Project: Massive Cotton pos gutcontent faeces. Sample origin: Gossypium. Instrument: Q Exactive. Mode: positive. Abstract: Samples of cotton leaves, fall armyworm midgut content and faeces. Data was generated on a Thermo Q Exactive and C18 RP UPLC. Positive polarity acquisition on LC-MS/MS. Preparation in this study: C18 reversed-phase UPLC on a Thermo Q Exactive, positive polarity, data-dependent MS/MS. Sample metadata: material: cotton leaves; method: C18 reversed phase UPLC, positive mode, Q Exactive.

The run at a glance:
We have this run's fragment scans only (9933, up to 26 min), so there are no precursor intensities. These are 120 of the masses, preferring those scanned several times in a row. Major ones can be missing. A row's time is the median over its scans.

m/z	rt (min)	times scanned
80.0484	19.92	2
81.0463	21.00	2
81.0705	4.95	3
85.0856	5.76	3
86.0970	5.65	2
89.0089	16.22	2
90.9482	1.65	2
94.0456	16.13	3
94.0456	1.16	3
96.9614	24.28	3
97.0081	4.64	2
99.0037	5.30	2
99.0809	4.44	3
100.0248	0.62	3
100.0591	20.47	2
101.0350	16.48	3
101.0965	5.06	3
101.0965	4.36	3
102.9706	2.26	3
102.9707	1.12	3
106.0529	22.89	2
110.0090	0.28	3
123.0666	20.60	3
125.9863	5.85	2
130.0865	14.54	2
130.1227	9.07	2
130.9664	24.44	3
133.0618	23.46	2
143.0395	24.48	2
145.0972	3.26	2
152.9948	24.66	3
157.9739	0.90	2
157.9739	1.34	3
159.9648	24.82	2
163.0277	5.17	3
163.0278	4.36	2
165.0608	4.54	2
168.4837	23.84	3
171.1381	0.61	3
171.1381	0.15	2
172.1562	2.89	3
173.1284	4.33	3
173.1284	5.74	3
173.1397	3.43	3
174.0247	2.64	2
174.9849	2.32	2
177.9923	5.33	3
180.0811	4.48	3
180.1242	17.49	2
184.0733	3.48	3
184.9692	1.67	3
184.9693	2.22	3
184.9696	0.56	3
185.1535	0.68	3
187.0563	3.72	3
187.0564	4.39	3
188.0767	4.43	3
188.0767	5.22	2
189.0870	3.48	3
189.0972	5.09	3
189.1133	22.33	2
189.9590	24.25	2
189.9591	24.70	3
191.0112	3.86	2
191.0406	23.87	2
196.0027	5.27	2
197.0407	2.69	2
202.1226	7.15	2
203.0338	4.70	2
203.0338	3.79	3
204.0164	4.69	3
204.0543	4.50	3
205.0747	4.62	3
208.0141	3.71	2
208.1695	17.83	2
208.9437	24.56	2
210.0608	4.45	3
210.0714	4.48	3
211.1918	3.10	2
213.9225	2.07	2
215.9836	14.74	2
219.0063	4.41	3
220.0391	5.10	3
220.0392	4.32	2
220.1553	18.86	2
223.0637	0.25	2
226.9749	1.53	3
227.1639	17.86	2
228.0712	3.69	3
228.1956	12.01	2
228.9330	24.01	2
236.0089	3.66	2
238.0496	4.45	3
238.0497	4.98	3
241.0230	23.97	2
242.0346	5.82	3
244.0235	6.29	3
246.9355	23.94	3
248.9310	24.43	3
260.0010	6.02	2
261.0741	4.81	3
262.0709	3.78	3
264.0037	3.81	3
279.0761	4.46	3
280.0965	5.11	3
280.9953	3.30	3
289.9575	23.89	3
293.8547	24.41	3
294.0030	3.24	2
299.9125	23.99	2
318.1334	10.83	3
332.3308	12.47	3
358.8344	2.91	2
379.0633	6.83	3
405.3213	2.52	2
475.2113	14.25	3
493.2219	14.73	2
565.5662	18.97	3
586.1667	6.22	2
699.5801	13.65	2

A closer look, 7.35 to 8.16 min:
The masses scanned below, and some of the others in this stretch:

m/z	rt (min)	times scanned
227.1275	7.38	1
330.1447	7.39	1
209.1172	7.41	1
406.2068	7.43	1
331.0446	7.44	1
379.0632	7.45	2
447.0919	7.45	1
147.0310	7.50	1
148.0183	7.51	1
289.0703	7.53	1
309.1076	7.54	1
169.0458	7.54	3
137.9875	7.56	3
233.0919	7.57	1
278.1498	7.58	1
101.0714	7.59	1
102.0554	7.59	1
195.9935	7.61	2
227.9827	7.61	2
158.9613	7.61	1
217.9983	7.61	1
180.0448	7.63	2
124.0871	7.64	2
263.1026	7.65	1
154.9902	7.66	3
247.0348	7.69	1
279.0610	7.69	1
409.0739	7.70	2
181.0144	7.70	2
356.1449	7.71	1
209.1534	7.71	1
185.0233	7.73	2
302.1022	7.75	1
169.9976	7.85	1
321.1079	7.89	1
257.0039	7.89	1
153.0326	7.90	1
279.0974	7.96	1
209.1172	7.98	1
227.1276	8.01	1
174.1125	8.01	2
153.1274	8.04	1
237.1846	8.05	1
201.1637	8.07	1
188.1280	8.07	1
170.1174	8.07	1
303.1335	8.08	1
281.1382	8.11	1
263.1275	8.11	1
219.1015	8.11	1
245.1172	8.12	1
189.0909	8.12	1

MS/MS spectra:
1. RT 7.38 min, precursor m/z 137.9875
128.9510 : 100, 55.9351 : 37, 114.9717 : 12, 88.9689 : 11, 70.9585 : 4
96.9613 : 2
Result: Reads as inorganic or metal-containing ion. (p = 0.80)

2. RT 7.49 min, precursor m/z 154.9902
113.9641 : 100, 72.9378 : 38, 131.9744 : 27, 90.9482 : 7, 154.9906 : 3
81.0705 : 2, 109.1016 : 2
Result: Reads as inorganic or metal-containing ion. (p = 0.80)

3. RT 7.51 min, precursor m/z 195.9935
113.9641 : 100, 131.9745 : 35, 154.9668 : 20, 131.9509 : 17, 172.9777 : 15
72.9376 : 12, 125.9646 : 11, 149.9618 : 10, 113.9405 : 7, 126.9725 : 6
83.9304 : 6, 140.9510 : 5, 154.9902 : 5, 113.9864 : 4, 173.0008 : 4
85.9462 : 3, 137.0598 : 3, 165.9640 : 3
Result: Reads as inorganic or metal-containing ion. (p = 0.80)

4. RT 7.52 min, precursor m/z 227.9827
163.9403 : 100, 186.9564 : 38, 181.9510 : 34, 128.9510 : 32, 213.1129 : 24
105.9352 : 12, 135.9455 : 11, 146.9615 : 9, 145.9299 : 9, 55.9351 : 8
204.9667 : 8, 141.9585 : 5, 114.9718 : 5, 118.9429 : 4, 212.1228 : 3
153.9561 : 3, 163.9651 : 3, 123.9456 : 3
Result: Reads as inorganic or metal-containing ion. (p = 0.80)

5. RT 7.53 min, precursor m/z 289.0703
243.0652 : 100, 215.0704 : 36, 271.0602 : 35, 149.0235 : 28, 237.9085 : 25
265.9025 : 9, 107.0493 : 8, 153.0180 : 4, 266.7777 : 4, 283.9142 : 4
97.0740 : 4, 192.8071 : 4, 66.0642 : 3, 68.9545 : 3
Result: [M+H]+ of C15H12O6, probably Dihydrokaempferol, O=C1c2c(O)cc(O)cc2OC(c2ccc(O)cc2)C1O. (p = 0.71).
Possible structures for C15H12O6 [M+H]+ (probability):
- Dihydrokaempferol, O=C1c2c(O)cc(O)cc2OC(c2ccc(O)cc2)C1O (0.71)
- not listed (0.29)

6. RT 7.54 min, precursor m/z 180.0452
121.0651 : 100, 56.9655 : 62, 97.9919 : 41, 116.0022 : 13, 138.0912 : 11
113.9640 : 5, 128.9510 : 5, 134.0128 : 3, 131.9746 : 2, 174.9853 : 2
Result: Likely calcium adduct ion: CaC6H10N3O+. A better scan would help confirm this. (p = 0.90)

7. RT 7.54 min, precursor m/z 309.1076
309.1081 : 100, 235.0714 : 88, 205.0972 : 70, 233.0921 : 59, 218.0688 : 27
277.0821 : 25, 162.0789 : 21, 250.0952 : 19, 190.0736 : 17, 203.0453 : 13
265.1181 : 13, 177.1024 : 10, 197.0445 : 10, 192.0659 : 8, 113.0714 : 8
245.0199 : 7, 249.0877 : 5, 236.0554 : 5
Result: Tentative composition C14H17N2O6+. (p = 0.66)

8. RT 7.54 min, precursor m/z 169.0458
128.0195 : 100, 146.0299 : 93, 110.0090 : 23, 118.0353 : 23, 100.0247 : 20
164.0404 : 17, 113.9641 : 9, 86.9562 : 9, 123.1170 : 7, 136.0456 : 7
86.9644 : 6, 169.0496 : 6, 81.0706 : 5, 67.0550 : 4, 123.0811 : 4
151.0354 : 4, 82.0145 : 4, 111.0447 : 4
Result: Likely magnesium adduct ion: MgC5H9N2O3+. A better scan would help confirm this. (p = 0.91)

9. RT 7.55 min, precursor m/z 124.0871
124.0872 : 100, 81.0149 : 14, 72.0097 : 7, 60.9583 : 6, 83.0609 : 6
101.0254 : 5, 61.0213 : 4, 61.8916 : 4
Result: Composition C6H10N3+; not identified further. A better scan would help confirm this.

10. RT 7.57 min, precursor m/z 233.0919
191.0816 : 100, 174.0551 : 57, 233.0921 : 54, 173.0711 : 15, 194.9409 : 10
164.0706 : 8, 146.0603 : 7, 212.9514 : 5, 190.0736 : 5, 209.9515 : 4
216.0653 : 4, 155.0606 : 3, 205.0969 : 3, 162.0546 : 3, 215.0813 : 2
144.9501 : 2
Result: C12H13N2O3+; most likely C12H12N2O3 as [M+H]+. No structure assigned. (p = 0.78)

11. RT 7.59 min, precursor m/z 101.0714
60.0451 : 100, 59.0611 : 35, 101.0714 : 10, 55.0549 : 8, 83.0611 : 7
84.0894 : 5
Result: Tentative composition C4H9N2O+. (p = 0.69)

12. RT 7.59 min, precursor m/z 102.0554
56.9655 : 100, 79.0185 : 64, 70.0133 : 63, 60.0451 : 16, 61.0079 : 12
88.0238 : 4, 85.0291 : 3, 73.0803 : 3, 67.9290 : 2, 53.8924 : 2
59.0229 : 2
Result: Tentative composition C4H8NO2+. Much of the strong signal is not assigned to this ion.

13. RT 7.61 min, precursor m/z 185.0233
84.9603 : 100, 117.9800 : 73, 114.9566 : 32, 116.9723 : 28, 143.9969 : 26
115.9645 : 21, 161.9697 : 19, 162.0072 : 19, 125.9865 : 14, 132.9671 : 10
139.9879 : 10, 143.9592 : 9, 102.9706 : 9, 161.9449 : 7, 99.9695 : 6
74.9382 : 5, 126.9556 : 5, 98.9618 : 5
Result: Reads as inorganic or metal-containing ion. (p = 0.80)

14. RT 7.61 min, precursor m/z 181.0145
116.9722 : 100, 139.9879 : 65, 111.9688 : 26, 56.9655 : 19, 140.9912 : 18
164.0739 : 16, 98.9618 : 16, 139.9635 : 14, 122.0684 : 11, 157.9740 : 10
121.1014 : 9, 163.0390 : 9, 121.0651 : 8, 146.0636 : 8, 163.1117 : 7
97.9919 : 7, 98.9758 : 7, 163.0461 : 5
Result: Reads as inorganic or metal-containing ion. (p = 0.80)

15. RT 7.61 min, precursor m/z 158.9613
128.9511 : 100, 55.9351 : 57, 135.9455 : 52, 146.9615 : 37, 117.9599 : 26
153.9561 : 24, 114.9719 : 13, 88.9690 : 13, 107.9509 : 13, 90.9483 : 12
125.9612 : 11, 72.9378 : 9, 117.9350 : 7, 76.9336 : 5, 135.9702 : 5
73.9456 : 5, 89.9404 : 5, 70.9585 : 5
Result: Reads as inorganic or metal-containing ion. (p = 0.80)

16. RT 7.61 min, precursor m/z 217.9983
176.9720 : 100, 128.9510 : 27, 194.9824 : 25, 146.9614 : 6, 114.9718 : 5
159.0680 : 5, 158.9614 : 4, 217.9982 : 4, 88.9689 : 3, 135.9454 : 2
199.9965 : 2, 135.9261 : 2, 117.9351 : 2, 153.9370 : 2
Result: Reads as inorganic or metal-containing ion. (p = 0.80)

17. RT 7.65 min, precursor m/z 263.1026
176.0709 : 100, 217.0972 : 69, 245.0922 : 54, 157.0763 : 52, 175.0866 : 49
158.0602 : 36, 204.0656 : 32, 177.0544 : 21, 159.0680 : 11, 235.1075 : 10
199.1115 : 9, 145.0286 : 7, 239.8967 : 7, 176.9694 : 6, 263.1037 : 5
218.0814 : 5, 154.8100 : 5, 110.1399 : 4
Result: C13H15N2O4+; most likely C13H14N2O4 as [M+H]+. No structure assigned. (p = 0.96).
Possible structures for C13H14N2O4 [M+H]+ (probability):
- 2-acetamido-3-(5-hydroxy-1H-indol-3-yl)propanoic acid, CC(=O)NC(Cc1c[nH]c2ccc(O)cc12)C(=O)O (0.25)
- 2-acetamido-3-(4-hydroxy-1H-indol-3-yl)propanoic acid, CC(=O)NC(Cc1c[nH]c2cccc(O)c12)C(=O)O (0.10)
- CC(=O)NC(Cc1c[nH]c2cc(O)ccc12)C(=O)O (0.06)
- O=CN(CCc1c[nH]c2ccc(O)cc12)C(=O)CO (in silico) (0.05)
- not listed (0.54)

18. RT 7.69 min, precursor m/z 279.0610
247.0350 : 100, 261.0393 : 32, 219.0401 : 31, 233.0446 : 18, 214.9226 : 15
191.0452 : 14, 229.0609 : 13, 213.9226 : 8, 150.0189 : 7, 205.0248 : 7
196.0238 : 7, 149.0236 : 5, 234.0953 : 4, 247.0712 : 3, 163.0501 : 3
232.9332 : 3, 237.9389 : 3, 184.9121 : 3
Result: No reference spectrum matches. No formula scored well. Losses from the precursor: CH4O to 247.0350, C2H4O2 to 219.0401.

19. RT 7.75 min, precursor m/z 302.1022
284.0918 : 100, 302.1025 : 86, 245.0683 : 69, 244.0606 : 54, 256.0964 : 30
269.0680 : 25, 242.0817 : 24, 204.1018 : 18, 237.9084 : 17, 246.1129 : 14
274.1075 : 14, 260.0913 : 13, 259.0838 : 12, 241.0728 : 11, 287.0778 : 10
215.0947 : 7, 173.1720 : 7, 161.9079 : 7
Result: Tentative composition C16H16NO5+. (p = 0.84)

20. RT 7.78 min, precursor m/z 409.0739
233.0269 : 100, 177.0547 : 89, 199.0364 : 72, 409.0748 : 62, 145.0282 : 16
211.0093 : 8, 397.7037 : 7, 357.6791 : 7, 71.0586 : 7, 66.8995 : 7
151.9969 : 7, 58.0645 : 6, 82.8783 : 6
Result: [M+Na]+ of C16H18O11: O-Feruloylgalactaric acid, COc1cc(C=CC(=O)OC(C(=O)O)C(O)C(O)C(O)C(=O)O)ccc1O, or an isomer much like it. (p = 0.95). Class: Organooxygen compounds.
Possible structures for C16H18O11 [M+Na]+ (probability):
- O-Feruloylgalactaric acid, COc1cc(C=CC(=O)OC(C(=O)O)C(O)C(O)C(O)C(=O)O)ccc1O (0.47)
- not listed (0.53)

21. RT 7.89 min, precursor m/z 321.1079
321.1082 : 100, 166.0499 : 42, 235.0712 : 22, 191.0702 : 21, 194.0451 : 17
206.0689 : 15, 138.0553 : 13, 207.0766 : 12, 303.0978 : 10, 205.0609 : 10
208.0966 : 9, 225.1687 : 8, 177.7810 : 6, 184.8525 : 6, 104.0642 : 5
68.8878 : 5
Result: Tentative composition C15H17N2O6+. (p = 0.70)

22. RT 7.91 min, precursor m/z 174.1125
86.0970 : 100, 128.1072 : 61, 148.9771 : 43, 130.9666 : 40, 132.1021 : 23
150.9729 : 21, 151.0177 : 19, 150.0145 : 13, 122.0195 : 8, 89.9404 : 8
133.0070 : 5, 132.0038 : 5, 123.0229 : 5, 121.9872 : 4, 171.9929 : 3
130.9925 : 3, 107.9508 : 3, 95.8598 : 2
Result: C8H16NO3+; most likely C8H15NO3 as [M+H]+. No structure assigned. (p = 0.99). Class: Carboxylic acids and derivatives.
Possible structures for C8H15NO3 [M+H]+ (probability):
- N-acetyl-l-leucine, CC(=O)NC(CC(C)C)C(=O)O (0.36)
- N-Acetyl-allo-isoleucine, CCC(C)C(NC(C)=O)C(=O)O (0.12)
- N-acetyl-d-norleucine, CCCCC(NC(C)=O)C(=O)O (0.06)
- not listed (0.46)

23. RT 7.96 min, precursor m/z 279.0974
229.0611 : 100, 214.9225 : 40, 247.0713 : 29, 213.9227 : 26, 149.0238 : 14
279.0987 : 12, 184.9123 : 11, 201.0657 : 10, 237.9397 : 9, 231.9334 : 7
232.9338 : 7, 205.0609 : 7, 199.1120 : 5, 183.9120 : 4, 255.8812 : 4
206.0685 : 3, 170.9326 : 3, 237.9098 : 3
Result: Tentative composition C13H15N2O5+. (p = 0.61)

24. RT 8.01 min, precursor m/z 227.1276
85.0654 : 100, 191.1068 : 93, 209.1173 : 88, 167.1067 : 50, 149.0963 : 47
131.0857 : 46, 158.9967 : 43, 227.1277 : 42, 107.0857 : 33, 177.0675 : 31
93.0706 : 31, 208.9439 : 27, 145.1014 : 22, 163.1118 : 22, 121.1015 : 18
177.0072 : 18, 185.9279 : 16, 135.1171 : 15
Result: C12H19O4+; most likely C12H18O4 as [M+H]+. No structure assigned. (p = 0.81)

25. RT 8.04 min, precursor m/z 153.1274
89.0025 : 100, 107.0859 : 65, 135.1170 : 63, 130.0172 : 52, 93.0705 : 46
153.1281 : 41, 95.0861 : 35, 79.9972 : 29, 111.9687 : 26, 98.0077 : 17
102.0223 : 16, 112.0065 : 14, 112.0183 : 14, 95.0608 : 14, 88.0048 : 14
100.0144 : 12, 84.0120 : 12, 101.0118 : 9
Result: C10H17O+; most likely C10H16O as [M+H]+. No structure assigned.

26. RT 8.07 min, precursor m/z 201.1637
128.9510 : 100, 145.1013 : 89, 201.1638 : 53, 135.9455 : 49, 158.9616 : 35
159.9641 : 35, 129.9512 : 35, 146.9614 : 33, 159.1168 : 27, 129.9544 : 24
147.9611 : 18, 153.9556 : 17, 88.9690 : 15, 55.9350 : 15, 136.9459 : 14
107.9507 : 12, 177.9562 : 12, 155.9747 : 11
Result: Reads as inorganic or metal-containing ion. (p = 0.80)

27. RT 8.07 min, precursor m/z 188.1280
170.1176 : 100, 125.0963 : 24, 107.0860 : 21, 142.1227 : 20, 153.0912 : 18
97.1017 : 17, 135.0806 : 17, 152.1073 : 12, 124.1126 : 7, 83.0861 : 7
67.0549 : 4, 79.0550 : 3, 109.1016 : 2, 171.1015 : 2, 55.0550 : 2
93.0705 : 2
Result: Tentatively 9-amino-9-oxononanoic acid, NC(=O)CCCCCCCC(=O)O (C9H17NO3, [M+H]+). (p = 0.53). Class: Fatty Acyls.
Possible structures for C9H17NO3 [M+H]+ (probability):
- 9-amino-9-oxononanoic acid, NC(=O)CCCCCCCC(=O)O (0.53)
- 8-amino-7-oxononanoic acid, CC(N)C(=O)CCCCCC(=O)O (0.07)
- 8-amino-2-methyl-8-oxooctanoic acid, CC(CCCCCC(N)=O)C(=O)O (0.05)
- not listed (0.35)

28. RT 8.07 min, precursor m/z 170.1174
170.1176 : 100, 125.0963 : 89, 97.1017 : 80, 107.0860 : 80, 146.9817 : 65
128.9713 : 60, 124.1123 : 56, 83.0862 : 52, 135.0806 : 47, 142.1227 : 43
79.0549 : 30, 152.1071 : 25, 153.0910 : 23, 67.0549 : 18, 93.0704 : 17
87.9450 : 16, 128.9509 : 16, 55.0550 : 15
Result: Comes out with scan 27, and together they fit one molecule, C9H17NO3, as [M+H]+ there and [M+H-H2O]+ here. The ion is then C9H16NO2+.

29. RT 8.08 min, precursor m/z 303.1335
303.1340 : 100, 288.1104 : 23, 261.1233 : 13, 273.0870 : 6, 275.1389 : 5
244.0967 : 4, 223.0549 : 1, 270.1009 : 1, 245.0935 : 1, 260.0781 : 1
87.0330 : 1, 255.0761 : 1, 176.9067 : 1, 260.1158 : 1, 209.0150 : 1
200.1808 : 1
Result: Tentative composition C16H19N2O4+.

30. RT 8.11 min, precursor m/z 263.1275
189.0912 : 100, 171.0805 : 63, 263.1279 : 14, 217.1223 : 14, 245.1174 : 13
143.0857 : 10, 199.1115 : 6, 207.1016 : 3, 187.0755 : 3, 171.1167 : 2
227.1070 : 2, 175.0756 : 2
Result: Composition C15H19O4+; not identified further. (p = 1.00)

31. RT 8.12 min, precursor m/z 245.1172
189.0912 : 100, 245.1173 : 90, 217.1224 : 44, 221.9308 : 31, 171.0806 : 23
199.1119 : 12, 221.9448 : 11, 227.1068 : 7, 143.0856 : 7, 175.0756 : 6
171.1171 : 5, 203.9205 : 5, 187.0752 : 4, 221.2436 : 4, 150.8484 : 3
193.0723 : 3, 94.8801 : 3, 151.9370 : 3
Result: Composition C15H17O3+; not identified further. (p = 1.00).
Possible structures for C15H18O4 [M+H-H2O]+ (probability):
- Austricine, CC1=CC(=O)C2=C(C)CC(O)C3C(C)C(=O)OC3C12 (0.20)
- not listed (0.80)

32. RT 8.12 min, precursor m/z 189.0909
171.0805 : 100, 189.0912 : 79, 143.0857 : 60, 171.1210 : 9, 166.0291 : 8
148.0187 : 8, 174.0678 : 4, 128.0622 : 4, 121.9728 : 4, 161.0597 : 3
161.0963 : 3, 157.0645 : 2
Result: C12H13O2+; most likely C12H12O2 as [M+H]+. No structure assigned. (p = 0.90)

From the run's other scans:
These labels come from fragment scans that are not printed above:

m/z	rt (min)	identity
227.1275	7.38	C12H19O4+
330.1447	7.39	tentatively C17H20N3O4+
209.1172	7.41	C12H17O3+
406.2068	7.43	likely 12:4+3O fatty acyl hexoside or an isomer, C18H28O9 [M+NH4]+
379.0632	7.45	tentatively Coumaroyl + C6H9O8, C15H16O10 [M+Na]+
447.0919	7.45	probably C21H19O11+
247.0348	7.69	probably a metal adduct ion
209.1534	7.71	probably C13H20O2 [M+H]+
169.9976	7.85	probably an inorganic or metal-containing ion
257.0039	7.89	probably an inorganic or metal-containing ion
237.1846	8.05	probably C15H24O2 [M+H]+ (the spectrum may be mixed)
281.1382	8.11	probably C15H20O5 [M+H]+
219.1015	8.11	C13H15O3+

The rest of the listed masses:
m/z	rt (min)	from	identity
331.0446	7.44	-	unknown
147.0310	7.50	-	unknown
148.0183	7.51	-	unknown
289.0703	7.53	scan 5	likely Dihydrokaempferol, C15H12O6 [M+H]+
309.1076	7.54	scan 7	tentatively C14H17N2O6+
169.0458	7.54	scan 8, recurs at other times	probably a magnesium adduct ion (perhaps background, or a peak's tail)
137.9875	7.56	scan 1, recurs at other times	probably an inorganic or metal-containing ion (perhaps background, or a peak's tail)
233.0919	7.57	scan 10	probably C12H12N2O3 [M+H]+
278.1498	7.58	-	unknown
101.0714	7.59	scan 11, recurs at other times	tentatively C4H9N2O+ (perhaps background, or a peak's tail)
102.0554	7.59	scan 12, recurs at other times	tentatively C4H8NO2+ (the spectrum may be mixed) (perhaps background, or a peak's tail)
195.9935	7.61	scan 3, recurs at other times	probably an inorganic or metal-containing ion (perhaps background, or a peak's tail)
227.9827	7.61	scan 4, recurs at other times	probably an inorganic or metal-containing ion (perhaps background, or a peak's tail)
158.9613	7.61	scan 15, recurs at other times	probably an inorganic or metal-containing ion (perhaps background, or a peak's tail)
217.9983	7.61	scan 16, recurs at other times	probably an inorganic or metal-containing ion (perhaps background, or a peak's tail)
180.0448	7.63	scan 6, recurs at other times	probably a calcium adduct ion (perhaps background, or a peak's tail)
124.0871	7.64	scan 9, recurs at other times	probably C6H10N3+ (perhaps background, or a peak's tail)
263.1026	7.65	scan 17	probably C13H14N2O4 [M+H]+
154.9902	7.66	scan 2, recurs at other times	probably an inorganic or metal-containing ion (perhaps background, or a peak's tail)
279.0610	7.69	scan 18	unknown
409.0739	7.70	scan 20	O-Feruloylgalactaric acid or an isomer, C16H18O11 [M+Na]+
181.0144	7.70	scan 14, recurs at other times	probably an inorganic or metal-containing ion (perhaps background, or a peak's tail)
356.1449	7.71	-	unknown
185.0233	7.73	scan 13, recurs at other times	probably an inorganic or metal-containing ion (perhaps background, or a peak's tail)
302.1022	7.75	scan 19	tentatively C16H16NO5+
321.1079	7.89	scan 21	tentatively C15H17N2O6+
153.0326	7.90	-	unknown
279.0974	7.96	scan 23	tentatively C13H15N2O5+
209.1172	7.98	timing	probably [M+H-H2O]+ of the molecule that gives 227.1276 (C12H18O4)
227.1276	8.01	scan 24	probably C12H18O4 [M+H]+
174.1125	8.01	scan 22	probably C8H15NO3 [M+H]+
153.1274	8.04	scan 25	probably C10H16O [M+H]+
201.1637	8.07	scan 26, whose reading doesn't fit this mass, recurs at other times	unknown (perhaps background, or a peak's tail)
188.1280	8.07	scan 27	tentatively 9-amino-9-oxononanoic acid, C9H17NO3 [M+H]+
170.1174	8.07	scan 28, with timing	probably [M+H-H2O]+ of the molecule that gives 188.1280 (tentatively 9-amino-9-oxononanoic acid)
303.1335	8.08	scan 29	tentatively C16H19N2O4+
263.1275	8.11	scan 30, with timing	probably [M+H-H2O]+ of the molecule that gives 281.1382 (C15H20O5)
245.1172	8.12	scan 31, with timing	probably [M+H-2H2O]+ of the molecule that gives 281.1382 (C15H20O5)
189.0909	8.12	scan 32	probably C12H12O2 [M+H]+

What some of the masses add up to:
- At 8.01 min, 2 masses probably come from one molecule, C12H18O4: 227.1276 [M+H]+ and 209.1172 [M+H-H2O]+.
- At 8.07 min, 2 masses probably come from one molecule, tentatively 9-amino-9-oxononanoic acid (C9H17NO3): 188.1280 [M+H]+ and 170.1174 [M+H-H2O]+.
- At 8.11 min, 3 masses probably come from one molecule, C15H20O5: 281.1382 [M+H]+, 263.1275 [M+H-H2O]+ and 245.1172 [M+H-2H2O]+.